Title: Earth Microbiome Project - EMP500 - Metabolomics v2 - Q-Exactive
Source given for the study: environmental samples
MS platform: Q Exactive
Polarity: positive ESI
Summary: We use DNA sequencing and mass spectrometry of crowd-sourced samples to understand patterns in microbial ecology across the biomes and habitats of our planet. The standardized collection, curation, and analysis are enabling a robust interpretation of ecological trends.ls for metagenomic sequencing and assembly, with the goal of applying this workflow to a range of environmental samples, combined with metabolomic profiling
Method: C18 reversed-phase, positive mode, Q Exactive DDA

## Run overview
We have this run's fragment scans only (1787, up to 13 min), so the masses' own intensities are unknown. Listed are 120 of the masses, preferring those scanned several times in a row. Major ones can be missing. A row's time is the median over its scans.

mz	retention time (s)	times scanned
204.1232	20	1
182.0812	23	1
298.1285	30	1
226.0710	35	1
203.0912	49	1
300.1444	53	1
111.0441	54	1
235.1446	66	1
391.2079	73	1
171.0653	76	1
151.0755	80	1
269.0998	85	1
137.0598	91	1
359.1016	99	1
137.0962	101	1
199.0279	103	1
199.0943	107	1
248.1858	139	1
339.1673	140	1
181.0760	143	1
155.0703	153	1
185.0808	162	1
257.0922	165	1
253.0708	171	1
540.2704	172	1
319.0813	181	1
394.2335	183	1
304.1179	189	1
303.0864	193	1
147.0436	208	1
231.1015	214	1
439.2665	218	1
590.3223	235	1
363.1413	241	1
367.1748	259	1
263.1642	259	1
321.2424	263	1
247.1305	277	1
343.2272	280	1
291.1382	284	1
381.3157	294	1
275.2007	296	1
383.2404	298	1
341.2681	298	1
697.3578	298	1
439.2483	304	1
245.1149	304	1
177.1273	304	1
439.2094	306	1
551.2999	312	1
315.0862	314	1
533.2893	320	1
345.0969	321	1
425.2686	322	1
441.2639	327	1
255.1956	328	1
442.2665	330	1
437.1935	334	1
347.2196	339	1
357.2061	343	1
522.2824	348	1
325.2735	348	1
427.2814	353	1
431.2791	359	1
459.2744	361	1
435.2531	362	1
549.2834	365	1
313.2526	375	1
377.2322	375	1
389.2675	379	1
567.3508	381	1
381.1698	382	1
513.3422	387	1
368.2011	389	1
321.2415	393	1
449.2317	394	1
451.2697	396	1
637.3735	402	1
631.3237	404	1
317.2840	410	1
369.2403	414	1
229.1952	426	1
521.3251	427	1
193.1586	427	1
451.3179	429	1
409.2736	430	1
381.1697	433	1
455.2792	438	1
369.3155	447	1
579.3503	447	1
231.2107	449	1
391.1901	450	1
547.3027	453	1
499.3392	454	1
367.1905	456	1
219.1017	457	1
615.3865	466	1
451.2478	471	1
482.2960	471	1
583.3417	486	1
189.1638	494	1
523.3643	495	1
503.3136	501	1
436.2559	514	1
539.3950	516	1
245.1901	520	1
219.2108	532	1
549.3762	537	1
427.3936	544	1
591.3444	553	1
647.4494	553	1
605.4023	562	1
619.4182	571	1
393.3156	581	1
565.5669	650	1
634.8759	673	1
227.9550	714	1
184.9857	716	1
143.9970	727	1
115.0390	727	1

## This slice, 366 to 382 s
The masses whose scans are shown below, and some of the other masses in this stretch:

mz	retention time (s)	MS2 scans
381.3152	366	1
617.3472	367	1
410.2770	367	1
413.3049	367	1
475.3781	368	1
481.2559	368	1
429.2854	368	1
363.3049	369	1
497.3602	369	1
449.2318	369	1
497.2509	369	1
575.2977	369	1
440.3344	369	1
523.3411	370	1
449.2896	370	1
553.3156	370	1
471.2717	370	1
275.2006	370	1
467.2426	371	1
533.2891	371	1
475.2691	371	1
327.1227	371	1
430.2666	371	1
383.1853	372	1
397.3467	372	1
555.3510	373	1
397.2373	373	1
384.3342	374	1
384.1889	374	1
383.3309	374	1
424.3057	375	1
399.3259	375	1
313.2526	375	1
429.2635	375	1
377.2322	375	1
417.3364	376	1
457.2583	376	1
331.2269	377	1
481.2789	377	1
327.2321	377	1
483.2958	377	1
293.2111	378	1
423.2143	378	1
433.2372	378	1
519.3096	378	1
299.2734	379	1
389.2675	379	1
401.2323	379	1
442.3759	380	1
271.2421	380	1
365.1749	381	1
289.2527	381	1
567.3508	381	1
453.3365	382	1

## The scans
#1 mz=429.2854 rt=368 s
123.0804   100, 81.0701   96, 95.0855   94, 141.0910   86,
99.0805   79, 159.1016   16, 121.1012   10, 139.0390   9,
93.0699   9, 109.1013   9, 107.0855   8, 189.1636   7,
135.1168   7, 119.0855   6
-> Ion formula probably C23H41O7+. Estimated probability 0.61.
Annotated peaks:
  m/z 81.0701 C6H9+
  m/z 93.0699 C7H9+
  m/z 95.0855 C7H11+
  m/z 99.0805 C6H11O+
  m/z 107.0855 C8H11+
  m/z 109.1013 C8H13+
  m/z 119.0855 C9H11+
  m/z 123.0804 C8H11O+
  m/z 139.0390 C7H7O3+
  m/z 141.0910 C8H13O2+
  m/z 159.1016 C8H15O3+
  m/z 189.1636 C14H21+

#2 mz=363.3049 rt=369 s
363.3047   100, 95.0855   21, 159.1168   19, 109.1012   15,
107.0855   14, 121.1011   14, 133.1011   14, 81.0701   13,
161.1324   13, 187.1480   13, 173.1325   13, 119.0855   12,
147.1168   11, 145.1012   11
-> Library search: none. Candidate ion formulas, none certain: C27H39+ 0.88. Assuming C27H39+: fragment formulas: 187.1480 C14H19+, 173.1325 C13H17+, 161.1324 C12H17+, 159.1168 C12H15+, 147.1168 C11H15+, 145.1012 C11H13+, 119.0855 C9H11+, 109.1012 C8H13+, 107.0855 C8H11+, 95.0855 C7H11+, 81.0701 C6H9+.

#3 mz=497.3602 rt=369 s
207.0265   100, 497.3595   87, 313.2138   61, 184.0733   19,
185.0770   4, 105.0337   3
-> Composition C30H50NaO4+; not identified further. This ion alone may not settle the call.

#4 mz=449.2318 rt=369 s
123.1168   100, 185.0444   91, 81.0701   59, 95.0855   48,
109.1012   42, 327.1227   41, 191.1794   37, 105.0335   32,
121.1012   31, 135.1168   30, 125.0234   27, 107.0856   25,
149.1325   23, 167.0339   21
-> Ion formula probably C28H33O5+. Estimated probability 0.78.
Annotated peaks:
  m/z 81.0701 C6H9+
  m/z 95.0855 C7H11+
  m/z 105.0335 C7H5O+
  m/z 107.0856 C8H11+
  m/z 109.1012 C8H13+
  m/z 123.1168 C9H15+
  m/z 125.0234 C6H5O3+
  m/z 149.1325 C11H17+
  m/z 167.0339 C8H7O4+
  m/z 185.0444 C8H9O5+
  m/z 191.1794 C14H23+
  m/z 327.1227 C19H19O5+ (C9H14 lost)

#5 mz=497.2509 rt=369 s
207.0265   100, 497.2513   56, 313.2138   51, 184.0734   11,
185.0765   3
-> Ion formula probably C27H38NaO7+. Estimated probability 0.68.
Annotated peaks:
  m/z 207.0265 C8H8NaO5+
  m/z 313.2138 C19H30NaO2+ (C8H8O5 lost)
  m/z 497.2513 C27H38NaO7+ (precursor)

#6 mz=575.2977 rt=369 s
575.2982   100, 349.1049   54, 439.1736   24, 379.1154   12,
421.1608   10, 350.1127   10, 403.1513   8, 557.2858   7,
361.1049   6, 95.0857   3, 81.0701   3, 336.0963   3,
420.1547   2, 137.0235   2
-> Ion formula probably C33H44NaO7+. Estimated probability 0.88.
Annotated peaks:
  m/z 81.0701 C6H9+
  m/z 95.0857 C7H11+
  m/z 137.0235 C7H5O3+
  m/z 349.1049 C19H18NaO5+
  m/z 350.1127 C19H19NaO5+•
  m/z 361.1049 C20H18NaO5+
  m/z 379.1154 C20H20NaO6+ (C13H24O lost)
  m/z 403.1513 C23H24NaO5+ (C10H20O2 lost)
  m/z 439.1736 C23H28NaO7+ (C10H16 lost)
  m/z 557.2858 C33H42NaO6+ (H2O lost)
  m/z 575.2982 C33H44NaO7+ (precursor)

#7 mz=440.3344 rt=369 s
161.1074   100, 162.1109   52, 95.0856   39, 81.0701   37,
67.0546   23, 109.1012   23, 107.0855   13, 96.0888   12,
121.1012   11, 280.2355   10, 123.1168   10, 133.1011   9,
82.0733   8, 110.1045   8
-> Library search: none. Formula: undetermined. Small ions: 161.1074 C10H13N2+, 123.1168 C9H15+, 109.1012 C8H13+, 107.0855 C8H11+, 95.0856 C7H11+, 81.0701 C6H9+, 67.0546 C5H7+.

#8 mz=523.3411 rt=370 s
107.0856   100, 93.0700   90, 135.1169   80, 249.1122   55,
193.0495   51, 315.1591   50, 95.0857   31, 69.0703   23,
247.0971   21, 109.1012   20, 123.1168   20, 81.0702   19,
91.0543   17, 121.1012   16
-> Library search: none. Candidate ion formulas, none certain: C33H47O5+ 0.76. Assuming C33H47O5+: assigned product ions: 315.1591 C19H23O4+, 249.1122 C14H17O4+, 247.0971 C14H15O4+, 193.0495 C10H9O4+, 123.1168 C9H15+, 109.1012 C8H13+, 107.0856 C8H11+, 95.0857 C7H11+, 93.0700 C7H9+, 91.0543 C7H7+, 81.0702 C6H9+, 69.0703 C5H9+.

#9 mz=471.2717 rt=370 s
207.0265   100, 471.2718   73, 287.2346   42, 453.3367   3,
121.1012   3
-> C26H40NaO6+; most likely C26H40O6 as [M+Na]+. No structure assigned. Estimated probability 0.82.
Annotated peaks:
  m/z 207.0265 C8H8NaO5+
  m/z 287.2346 C18H32NaO+ (C8H8O5 lost)
  m/z 471.2718 C26H40NaO6+ (precursor)

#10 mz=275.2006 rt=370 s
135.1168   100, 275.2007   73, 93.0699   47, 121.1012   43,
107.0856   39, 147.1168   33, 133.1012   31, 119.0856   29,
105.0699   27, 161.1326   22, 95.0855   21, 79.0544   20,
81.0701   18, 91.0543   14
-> Composition C18H27O2+; not identified further. Estimated probability 1.00.
Annotated peaks:
  m/z 79.0544 C6H7+ (C12H20O2 lost)
  m/z 81.0701 C6H9+ (C12H18O2 lost)
  m/z 91.0543 C7H7+ (C11H20O2 lost)
  m/z 93.0699 C7H9+ (C11H18O2 lost)
  m/z 95.0855 C7H11+ (C11H16O2 lost)
  m/z 105.0699 C8H9+ (C10H18O2 lost)
  m/z 107.0856 C8H11+ (C10H16O2 lost)
  m/z 119.0856 C9H11+ (C9H16O2 lost)
  m/z 147.1168 C11H15+ (C7H12O2 lost)
  m/z 161.1326 C12H17+ (C6H10O2 lost)
  m/z 275.2007 C18H27O2+ (precursor)

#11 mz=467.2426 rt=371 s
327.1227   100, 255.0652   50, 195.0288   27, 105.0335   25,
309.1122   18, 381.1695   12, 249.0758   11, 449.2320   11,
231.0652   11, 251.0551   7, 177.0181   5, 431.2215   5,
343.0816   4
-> Composition C28H35O6+; not identified further. Estimated probability 1.00. Class: Benzene and substituted derivatives.
Annotated peaks:
  m/z 105.0335 C7H5O+
  m/z 177.0181 C9H5O4+
  m/z 195.0288 C9H7O5+
  m/z 231.0652 C13H11O4+
  m/z 249.0758 C13H13O5+
  m/z 251.0551 C12H11O6+
  m/z 255.0652 C15H11O4+
  m/z 309.1122 C19H17O4+ (C9H18O2 lost)
  m/z 327.1227 C19H19O5+ (C9H16O lost)
  m/z 381.1695 C23H25O5+ (C5H10O lost)
  m/z 431.2215 C28H31O4+ (2 H2O lost)
  m/z 449.2320 C28H33O5+ (H2O lost)

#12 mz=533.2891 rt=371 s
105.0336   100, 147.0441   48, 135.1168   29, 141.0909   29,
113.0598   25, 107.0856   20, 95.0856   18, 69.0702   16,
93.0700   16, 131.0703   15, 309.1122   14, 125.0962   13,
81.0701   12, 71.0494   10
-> Ion formula probably C33H41O6+. This ion alone may not settle the call. Estimated probability 0.74.
Annotated peaks:
  m/z 69.0702 C5H9+
  m/z 71.0494 C4H7O+
  m/z 81.0701 C6H9+
  m/z 93.0700 C7H9+
  m/z 95.0856 C7H11+
  m/z 105.0336 C7H5O+
  m/z 107.0856 C8H11+
  m/z 113.0598 C6H9O2+
  m/z 125.0962 C8H13O+
  m/z 131.0703 C6H11O3+
  m/z 141.0909 C8H13O2+
  m/z 147.0441 C9H7O2+
  m/z 309.1122 C19H17O4+

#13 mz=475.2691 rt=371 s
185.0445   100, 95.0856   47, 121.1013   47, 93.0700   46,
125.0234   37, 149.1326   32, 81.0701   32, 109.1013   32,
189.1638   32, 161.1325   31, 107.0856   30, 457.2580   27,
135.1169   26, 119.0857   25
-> Composition C27H39O7+; not identified further. Estimated probability 0.99.
Annotated peaks:
  m/z 81.0701 C6H9+
  m/z 93.0700 C7H9+
  m/z 95.0856 C7H11+
  m/z 107.0856 C8H11+
  m/z 109.1013 C8H13+
  m/z 119.0857 C9H11+
  m/z 125.0234 C6H5O3+
  m/z 149.1326 C11H17+
  m/z 161.1325 C12H17+
  m/z 185.0445 C8H9O5+
  m/z 189.1638 C14H21+
  m/z 457.2580 C27H37O6+ (H2O lost)

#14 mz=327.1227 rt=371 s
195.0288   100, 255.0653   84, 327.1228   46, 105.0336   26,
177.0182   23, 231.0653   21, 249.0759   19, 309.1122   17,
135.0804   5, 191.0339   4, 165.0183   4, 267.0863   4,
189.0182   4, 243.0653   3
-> Composition C19H19O5+; not identified further. Possibly formed in the source. Estimated probability 0.98.
Annotated peaks:
  m/z 105.0336 C7H5O+
  m/z 135.0804 C9H11O+ (C10H8O4 lost)
  m/z 177.0182 C9H5O4+ (C10H14O lost)
  m/z 191.0339 C10H7O4+ (C9H12O lost)
  m/z 195.0288 C9H7O5+ (C10H12 lost)
  m/z 231.0653 C13H11O4+ (C6H8O lost)
  m/z 249.0759 C13H13O5+ (C6H6 lost)
  m/z 255.0653 C15H11O4+ (C4H8O lost)
  m/z 309.1122 C19H17O4+ (H2O lost)
  m/z 327.1228 C19H19O5+ (precursor)

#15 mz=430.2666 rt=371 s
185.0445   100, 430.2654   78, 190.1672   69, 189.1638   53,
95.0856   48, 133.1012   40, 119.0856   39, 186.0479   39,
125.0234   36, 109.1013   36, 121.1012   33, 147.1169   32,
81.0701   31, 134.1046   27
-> Composition C26H37O5+; not identified further. What was isolated is the M+1 isotope of that ion. Estimated probability 0.94.

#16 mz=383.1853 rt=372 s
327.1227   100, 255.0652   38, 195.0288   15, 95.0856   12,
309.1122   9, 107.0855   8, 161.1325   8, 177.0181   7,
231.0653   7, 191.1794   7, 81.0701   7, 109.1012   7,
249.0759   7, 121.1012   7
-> Composition C23H27O5+; not identified further. Estimated probability 1.00. Class: Benzene and substituted derivatives.
Annotated peaks:
  m/z 81.0701 C6H9+
  m/z 95.0856 C7H11+
  m/z 107.0855 C8H11+
  m/z 109.1012 C8H13+
  m/z 161.1325 C12H17+
  m/z 177.0181 C9H5O4+
  m/z 195.0288 C9H7O5+ (C14H20 lost)
  m/z 231.0653 C13H11O4+ (C10H16O lost)
  m/z 249.0759 C13H13O5+ (C10H14 lost)
  m/z 255.0652 C15H11O4+ (C8H16O lost)
  m/z 309.1122 C19H17O4+ (C4H10O lost)
  m/z 327.1227 C19H19O5+ (C4H8 lost)

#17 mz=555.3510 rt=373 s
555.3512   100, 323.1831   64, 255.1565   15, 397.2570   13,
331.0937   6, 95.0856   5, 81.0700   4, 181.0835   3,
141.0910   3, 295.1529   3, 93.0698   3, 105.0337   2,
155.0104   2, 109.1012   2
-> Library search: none. Candidate ion formulas, none certain: C28H52NaO9+ 0.14. Small ions: 95.0856 C7H11+, 81.0700 C6H9+.

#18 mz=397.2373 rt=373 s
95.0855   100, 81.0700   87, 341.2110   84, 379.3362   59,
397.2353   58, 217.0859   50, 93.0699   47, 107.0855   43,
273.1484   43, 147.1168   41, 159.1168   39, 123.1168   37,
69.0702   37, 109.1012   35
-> Ion formula probably C25H33O4+. Estimated probability 0.86.
Annotated peaks:
  m/z 69.0702 C5H9+
  m/z 81.0700 C6H9+
  m/z 93.0699 C7H9+
  m/z 95.0855 C7H11+
  m/z 107.0855 C8H11+
  m/z 109.1012 C8H13+
  m/z 123.1168 C9H15+
  m/z 147.1168 C11H15+
  m/z 159.1168 C12H15+
  m/z 217.0859 C13H13O3+ (C12H20O lost)
  m/z 273.1484 C17H21O3+ (C8H12O lost)
  m/z 341.2110 C22H29O3+ (C3H4O lost)
  m/z 397.2353 C25H33O4+ (precursor)

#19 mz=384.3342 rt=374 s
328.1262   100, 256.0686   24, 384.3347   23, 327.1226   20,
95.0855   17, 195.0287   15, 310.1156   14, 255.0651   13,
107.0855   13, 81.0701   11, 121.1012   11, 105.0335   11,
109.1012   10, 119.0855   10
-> Composition C27H43O+; not identified further. What was isolated is the M+1 isotope of that ion.

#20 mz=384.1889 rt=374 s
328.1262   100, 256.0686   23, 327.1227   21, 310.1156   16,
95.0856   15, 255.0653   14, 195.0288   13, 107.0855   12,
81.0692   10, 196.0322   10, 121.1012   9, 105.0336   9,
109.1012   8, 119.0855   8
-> Composition C23H27O5+; not identified further. What was isolated is the M+1 isotope of that ion.

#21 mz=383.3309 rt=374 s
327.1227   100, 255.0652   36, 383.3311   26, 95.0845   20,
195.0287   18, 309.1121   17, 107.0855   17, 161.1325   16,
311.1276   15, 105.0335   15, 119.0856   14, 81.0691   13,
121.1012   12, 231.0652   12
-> Composition C27H43O+; not identified further.

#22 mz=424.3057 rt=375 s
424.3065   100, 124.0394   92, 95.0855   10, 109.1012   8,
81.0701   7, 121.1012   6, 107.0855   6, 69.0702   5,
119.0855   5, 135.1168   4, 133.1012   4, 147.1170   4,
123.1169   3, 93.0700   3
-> Ion formula probably C24H42NO5+. Estimated probability 0.83.
Annotated peaks:
  m/z 69.0702 C5H9+
  m/z 81.0701 C6H9+
  m/z 95.0855 C7H11+
  m/z 107.0855 C8H11+
  m/z 109.1012 C8H13+
  m/z 119.0855 C9H11+
  m/z 124.0394 C6H6NO2+
  m/z 424.3065 C24H42NO5+ (precursor)

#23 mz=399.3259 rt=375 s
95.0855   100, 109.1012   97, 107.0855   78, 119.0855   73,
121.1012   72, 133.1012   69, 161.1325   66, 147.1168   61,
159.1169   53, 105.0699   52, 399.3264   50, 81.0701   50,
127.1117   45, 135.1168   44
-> Composition C27H43O2+; not identified further. Estimated probability 0.98.
Annotated peaks:
  m/z 81.0701 C6H9+
  m/z 95.0855 C7H11+
  m/z 105.0699 C8H9+
  m/z 107.0855 C8H11+
  m/z 109.1012 C8H13+
  m/z 119.0855 C9H11+
  m/z 127.1117 C8H15O+
  m/z 147.1168 C11H15+
  m/z 159.1169 C12H15+
  m/z 161.1325 C12H17+
  m/z 399.3264 C27H43O2+ (precursor)

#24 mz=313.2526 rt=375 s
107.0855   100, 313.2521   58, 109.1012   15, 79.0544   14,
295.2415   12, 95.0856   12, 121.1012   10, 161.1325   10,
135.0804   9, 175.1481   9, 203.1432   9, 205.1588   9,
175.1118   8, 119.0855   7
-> Composition C22H33O+; not identified further. Estimated probability 1.00.
Annotated peaks:
  m/z 79.0544 C6H7+
  m/z 95.0856 C7H11+
  m/z 107.0855 C8H11+
  m/z 109.1012 C8H13+
  m/z 119.0855 C9H11+ (C13H22O lost)
  m/z 135.0804 C9H11O+ (C13H22 lost)
  m/z 161.1325 C12H17+ (C10H16O lost)
  m/z 175.1118 C12H15O+ (C10H18 lost)
  m/z 175.1481 C13H19+ (C9H14O lost)
  m/z 203.1432 C14H19O+ (C8H14 lost)
  m/z 205.1588 C14H21O+ (C8H12 lost)
  m/z 295.2415 C22H31+ (H2O lost)
  m/z 313.2521 C22H33O+ (precursor)

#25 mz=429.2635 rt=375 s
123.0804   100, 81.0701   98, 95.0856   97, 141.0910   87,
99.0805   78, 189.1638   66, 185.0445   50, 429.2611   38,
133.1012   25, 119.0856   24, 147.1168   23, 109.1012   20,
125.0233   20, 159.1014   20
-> Composition C26H37O5+; not identified further. Estimated probability 0.98.
Annotated peaks:
  m/z 81.0701 C6H9+
  m/z 95.0856 C7H11+
  m/z 99.0805 C6H11O+
  m/z 109.1012 C8H13+
  m/z 119.0856 C9H11+
  m/z 123.0804 C8H11O+
  m/z 125.0233 C6H5O3+
  m/z 141.0910 C8H13O2+
  m/z 147.1168 C11H15+
  m/z 159.1014 C8H15O3+
  m/z 185.0445 C8H9O5+
  m/z 189.1638 C14H21+
  m/z 429.2611 C26H37O5+ (precursor)

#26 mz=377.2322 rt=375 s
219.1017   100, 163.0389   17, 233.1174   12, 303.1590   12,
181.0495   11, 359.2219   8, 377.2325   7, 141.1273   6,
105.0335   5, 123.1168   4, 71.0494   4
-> C22H33O5+; most likely C22H32O5 as [M+H]+. No structure assigned. Estimated probability 0.84.
Ranked candidates for C22H32O5 [M+H]+:
  0.20 CC(C)=CCCC(C)(O)C(O)Cc1cc(C(=O)O)cc(CC=C(C)C)c1O
  0.12 CC(C)=CCc1cc(C(=O)O)cc(CC=C(C)CCC(O)C(C)(C)O)c1O (in silico)
  0.06 CCCCCc1cc(O)c(CC2OC2(C)CCC=C(C)C)c(O)c1C(=O)O
  0.05 C=C(C)C(O)CCC(C)=CCc1c(O)cc(CCCCC)c(C(=O)O)c1O
  0.57 none of these
Annotated peaks:
  m/z 105.0335 C7H5O+
  m/z 123.1168 C9H15+
  m/z 141.1273 C9H17O+
  m/z 163.0389 C9H7O3+
  m/z 181.0495 C9H9O4+ (C13H24O lost)
  m/z 219.1017 C13H15O3+ (C9H18O2 lost)
  m/z 233.1174 C14H17O3+ (C8H16O2 lost)
  m/z 303.1590 C18H23O4+ (C4H10O lost)
  m/z 359.2219 C22H31O4+ (H2O lost)
  m/z 377.2325 C22H33O5+ (precursor)

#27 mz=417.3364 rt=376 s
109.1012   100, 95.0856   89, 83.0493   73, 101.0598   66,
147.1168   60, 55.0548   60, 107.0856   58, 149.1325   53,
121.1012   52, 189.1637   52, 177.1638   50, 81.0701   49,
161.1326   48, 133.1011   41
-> C27H45O3+; most likely C27H44O3 as [M+H]+. No structure assigned. Estimated probability 0.72.
Ranked candidates for C27H44O3 [M+H]+:
  0.12 CC1(C2CCC3(C)C2CCC2C4(C)CCC(=O)C(C)(C)C4CCC23C)CCC(O)O1 (in silico)
  0.07 CC1CCC(O)OC2CC3(C)C4CCC5C(C)(C)C(O)CCC56CC46CCC3(C)C12
  0.06 5alpha-cholesta-24-en-3beta,20beta-diol-23-one, CC(C)=CC(=O)CC(C)(O)C1CCC2C3CCC4CC(O)CCC4(C)C3CCC21C
  0.05 CC1COC2CC(C)(C3CCC4C5CCC6CC(O)CCC6(C)C5CCC43C)OC12
  0.70 none of these
Annotated peaks:
  m/z 55.0548 C4H7+
  m/z 81.0701 C6H9+
  m/z 83.0493 C5H7O+
  m/z 95.0856 C7H11+
  m/z 101.0598 C5H9O2+
  m/z 107.0856 C8H11+
  m/z 109.1012 C8H13+
  m/z 147.1168 C11H15+
  m/z 149.1325 C11H17+
  m/z 161.1326 C12H17+
  m/z 177.1638 C13H21+
  m/z 189.1637 C14H21+

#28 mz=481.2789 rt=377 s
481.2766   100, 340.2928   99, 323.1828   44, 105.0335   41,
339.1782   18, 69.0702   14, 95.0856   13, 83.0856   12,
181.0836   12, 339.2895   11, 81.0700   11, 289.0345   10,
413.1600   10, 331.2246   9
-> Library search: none. Formula: undetermined. Small ions: 95.0856 C7H11+, 83.0856 C6H11+, 81.0700 C6H9+, 69.0702 C5H9+.

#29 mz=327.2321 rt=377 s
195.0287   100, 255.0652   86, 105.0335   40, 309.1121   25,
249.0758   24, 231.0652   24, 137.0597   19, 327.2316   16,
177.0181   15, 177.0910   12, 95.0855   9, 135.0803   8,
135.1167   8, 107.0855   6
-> Composition C22H31O2+; not identified further. Much of the strong signal is not assigned to this ion.

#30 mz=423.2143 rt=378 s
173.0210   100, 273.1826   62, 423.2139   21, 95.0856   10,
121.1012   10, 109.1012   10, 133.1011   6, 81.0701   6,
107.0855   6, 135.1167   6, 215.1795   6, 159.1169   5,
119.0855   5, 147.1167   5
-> C24H32NaO5+; most likely C24H32O5 as [M+Na]+. No structure assigned. Estimated probability 0.94.
Annotated peaks:
  m/z 81.0701 C6H9+
  m/z 95.0856 C7H11+
  m/z 107.0855 C8H11+
  m/z 109.1012 C8H13+
  m/z 119.0855 C9H11+
  m/z 147.1167 C11H15+
  m/z 159.1169 C12H15+
  m/z 173.0210 C8H6NaO3+
  m/z 215.1795 C16H23+
  m/z 273.1826 C16H26NaO2+ (C8H6O3 lost)
  m/z 423.2139 C24H32NaO5+ (precursor)

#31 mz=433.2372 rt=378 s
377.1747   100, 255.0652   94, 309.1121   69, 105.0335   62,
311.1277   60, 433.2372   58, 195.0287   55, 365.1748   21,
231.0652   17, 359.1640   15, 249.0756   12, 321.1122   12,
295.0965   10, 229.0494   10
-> Ion formula probably C28H33O4+. Estimated probability 0.74.
Annotated peaks:
  m/z 105.0335 C7H5O+
  m/z 229.0494 C13H9O4+
  m/z 231.0652 C13H11O4+
  m/z 255.0652 C15H11O4+ (C13H22 lost)
  m/z 295.0965 C18H15O4+ (C10H18 lost)
  m/z 309.1121 C19H17O4+ (C9H16 lost)
  m/z 311.1277 C19H19O4+ (C9H14 lost)
  m/z 321.1122 C20H17O4+ (C8H16 lost)
  m/z 359.1640 C24H23O3+ (C4H10O lost)
  m/z 365.1748 C23H25O4+ (C5H8 lost)
  m/z 377.1747 C24H25O4+ (C4H8 lost)
  m/z 433.2372 C28H33O4+ (precursor)

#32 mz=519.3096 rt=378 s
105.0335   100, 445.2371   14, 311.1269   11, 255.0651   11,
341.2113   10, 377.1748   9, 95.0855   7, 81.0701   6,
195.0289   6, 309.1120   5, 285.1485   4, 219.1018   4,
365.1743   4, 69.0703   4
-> C33H43O5+; most likely C33H42O5 as [M+H]+. No structure assigned. Estimated probability 0.80.
Annotated peaks:
  m/z 69.0703 C5H9+
  m/z 81.0701 C6H9+
  m/z 95.0855 C7H11+
  m/z 105.0335 C7H5O+
  m/z 195.0289 C9H7O5+
  m/z 219.1018 C13H15O3+
  m/z 255.0651 C15H11O4+
  m/z 285.1485 C18H21O3+
  m/z 309.1120 C19H17O4+
  m/z 311.1269 C19H19O4+
  m/z 341.2113 C22H29O3+ (C11H14O2 lost)
  m/z 365.1743 C23H25O4+ (C10H18O lost)
  m/z 377.1748 C24H25O4+ (C9H18O lost)
  m/z 445.2371 C29H33O4+ (C4H10O lost)

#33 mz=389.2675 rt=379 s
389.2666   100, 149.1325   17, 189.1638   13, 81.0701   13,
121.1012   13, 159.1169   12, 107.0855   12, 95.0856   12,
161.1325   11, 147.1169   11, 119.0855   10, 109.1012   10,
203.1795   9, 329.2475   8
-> Ion formula probably C24H37O4+. Estimated probability 0.83.
Annotated peaks:
  m/z 81.0701 C6H9+
  m/z 95.0856 C7H11+
  m/z 107.0855 C8H11+
  m/z 109.1012 C8H13+
  m/z 119.0855 C9H11+
  m/z 147.1169 C11H15+
  m/z 149.1325 C11H17+
  m/z 159.1169 C12H15+
  m/z 161.1325 C12H17+
  m/z 189.1638 C14H21+
  m/z 203.1795 C15H23+ (C9H14O4 lost)
  m/z 329.2475 C22H33O2+ (C2H4O2 lost)
  m/z 389.2666 C24H37O4+ (precursor)

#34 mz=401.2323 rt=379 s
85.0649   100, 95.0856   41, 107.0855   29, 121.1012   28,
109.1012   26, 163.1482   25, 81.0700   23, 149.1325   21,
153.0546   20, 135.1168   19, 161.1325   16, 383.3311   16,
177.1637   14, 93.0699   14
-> Elutes with scan 30, and together they fit one molecule, C24H32O5, as [M+Na]+ there and [M+H]+ here. That would make the ion C24H33O5+.
Annotated peaks:
  m/z 81.0700 C6H9+
  m/z 85.0649 C5H9O+
  m/z 93.0699 C7H9+
  m/z 95.0856 C7H11+
  m/z 107.0855 C8H11+
  m/z 109.1012 C8H13+
  m/z 149.1325 C11H17+
  m/z 153.0546 C8H9O3+
  m/z 161.1325 C12H17+
  m/z 163.1482 C12H19+
  m/z 177.1637 C13H21+

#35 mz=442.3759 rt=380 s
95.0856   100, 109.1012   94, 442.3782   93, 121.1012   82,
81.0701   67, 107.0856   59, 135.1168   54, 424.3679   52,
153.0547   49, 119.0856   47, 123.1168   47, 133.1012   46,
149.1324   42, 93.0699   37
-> Composition C30H49O2+; not identified further. Estimated probability 0.98. Class: Prenol lipids. What was isolated is the M+1 isotope of that ion.

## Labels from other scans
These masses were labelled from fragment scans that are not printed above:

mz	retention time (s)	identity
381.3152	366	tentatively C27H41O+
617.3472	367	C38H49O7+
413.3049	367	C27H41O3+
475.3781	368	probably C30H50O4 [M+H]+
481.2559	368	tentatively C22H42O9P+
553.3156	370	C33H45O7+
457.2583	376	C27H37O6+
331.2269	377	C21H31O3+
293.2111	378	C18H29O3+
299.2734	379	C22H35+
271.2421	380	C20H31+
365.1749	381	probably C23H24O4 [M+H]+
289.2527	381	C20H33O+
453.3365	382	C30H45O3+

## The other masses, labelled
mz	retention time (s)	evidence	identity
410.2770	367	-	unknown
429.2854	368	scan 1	tentatively C23H41O7+
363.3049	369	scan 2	unknown
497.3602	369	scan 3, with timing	probably [M+Na]+ of the molecule that gives 475.3781 (C30H50O4)
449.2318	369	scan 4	tentatively C28H33O5+
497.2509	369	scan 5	tentatively C27H38NaO7+
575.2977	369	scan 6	tentatively C33H44NaO7+
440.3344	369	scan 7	unknown
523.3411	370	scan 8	unknown
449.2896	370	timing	probably [M+H]+ of the molecule that gives 471.2717 (C26H40O6)
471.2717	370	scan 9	probably C26H40O6 [M+Na]+
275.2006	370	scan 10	C18H27O2+
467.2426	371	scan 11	C28H35O6+
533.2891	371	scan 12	tentatively C33H41O6+
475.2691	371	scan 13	C27H39O7+
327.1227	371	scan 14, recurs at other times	C19H19O5+ (perhaps background, or a peak's tail)
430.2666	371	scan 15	perhaps an isotope peak of C26H37O5+
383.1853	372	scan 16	C23H27O5+
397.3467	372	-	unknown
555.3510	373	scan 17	unknown
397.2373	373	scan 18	tentatively C25H33O4+
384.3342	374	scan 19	perhaps an isotope peak of C27H43O+
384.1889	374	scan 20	perhaps an isotope peak of C23H27O5+
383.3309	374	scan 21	probably C27H43O+
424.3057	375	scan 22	tentatively C24H42NO5+
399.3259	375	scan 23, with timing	probably [M+H-H2O]+ of the molecule that gives 417.3364 (C27H44O3)
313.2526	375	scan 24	C22H33O+
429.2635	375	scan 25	C26H37O5+
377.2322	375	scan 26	probably C22H32O5 [M+H]+
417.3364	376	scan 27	probably C27H44O3 [M+H]+
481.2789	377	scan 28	unknown
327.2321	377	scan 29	probably C22H31O2+ (the spectrum may be mixed)
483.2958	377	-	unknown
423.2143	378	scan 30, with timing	probably [M+Na]+ of the molecule that gives 401.2323 (C24H32O5)
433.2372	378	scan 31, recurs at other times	tentatively C28H33O4+ (perhaps background, or a peak's tail)
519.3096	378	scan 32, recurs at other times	probably C33H42O5 [M+H]+ (perhaps background, or a peak's tail)
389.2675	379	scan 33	tentatively C24H37O4+
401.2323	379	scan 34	probably C24H32O5 [M+H]+
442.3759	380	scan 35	perhaps an isotope peak of C30H49O2+
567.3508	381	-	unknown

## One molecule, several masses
- At 368 s, 2 masses probably come from one molecule, C30H50O4: 475.3781 [M+H]+ and 497.3602 [M+Na]+.
- At 370 s, 2 masses probably come from one molecule, C26H40O6: 471.2717 [M+Na]+ and 449.2896 [M+H]+.
- At 376 s, 2 masses probably come from one molecule, C27H44O3: 417.3364 [M+H]+ and 399.3259 [M+H-H2O]+.
- At 379 s, 2 masses probably come from one molecule, C24H32O5: 401.2323 [M+H]+ and 423.2143 [M+Na]+.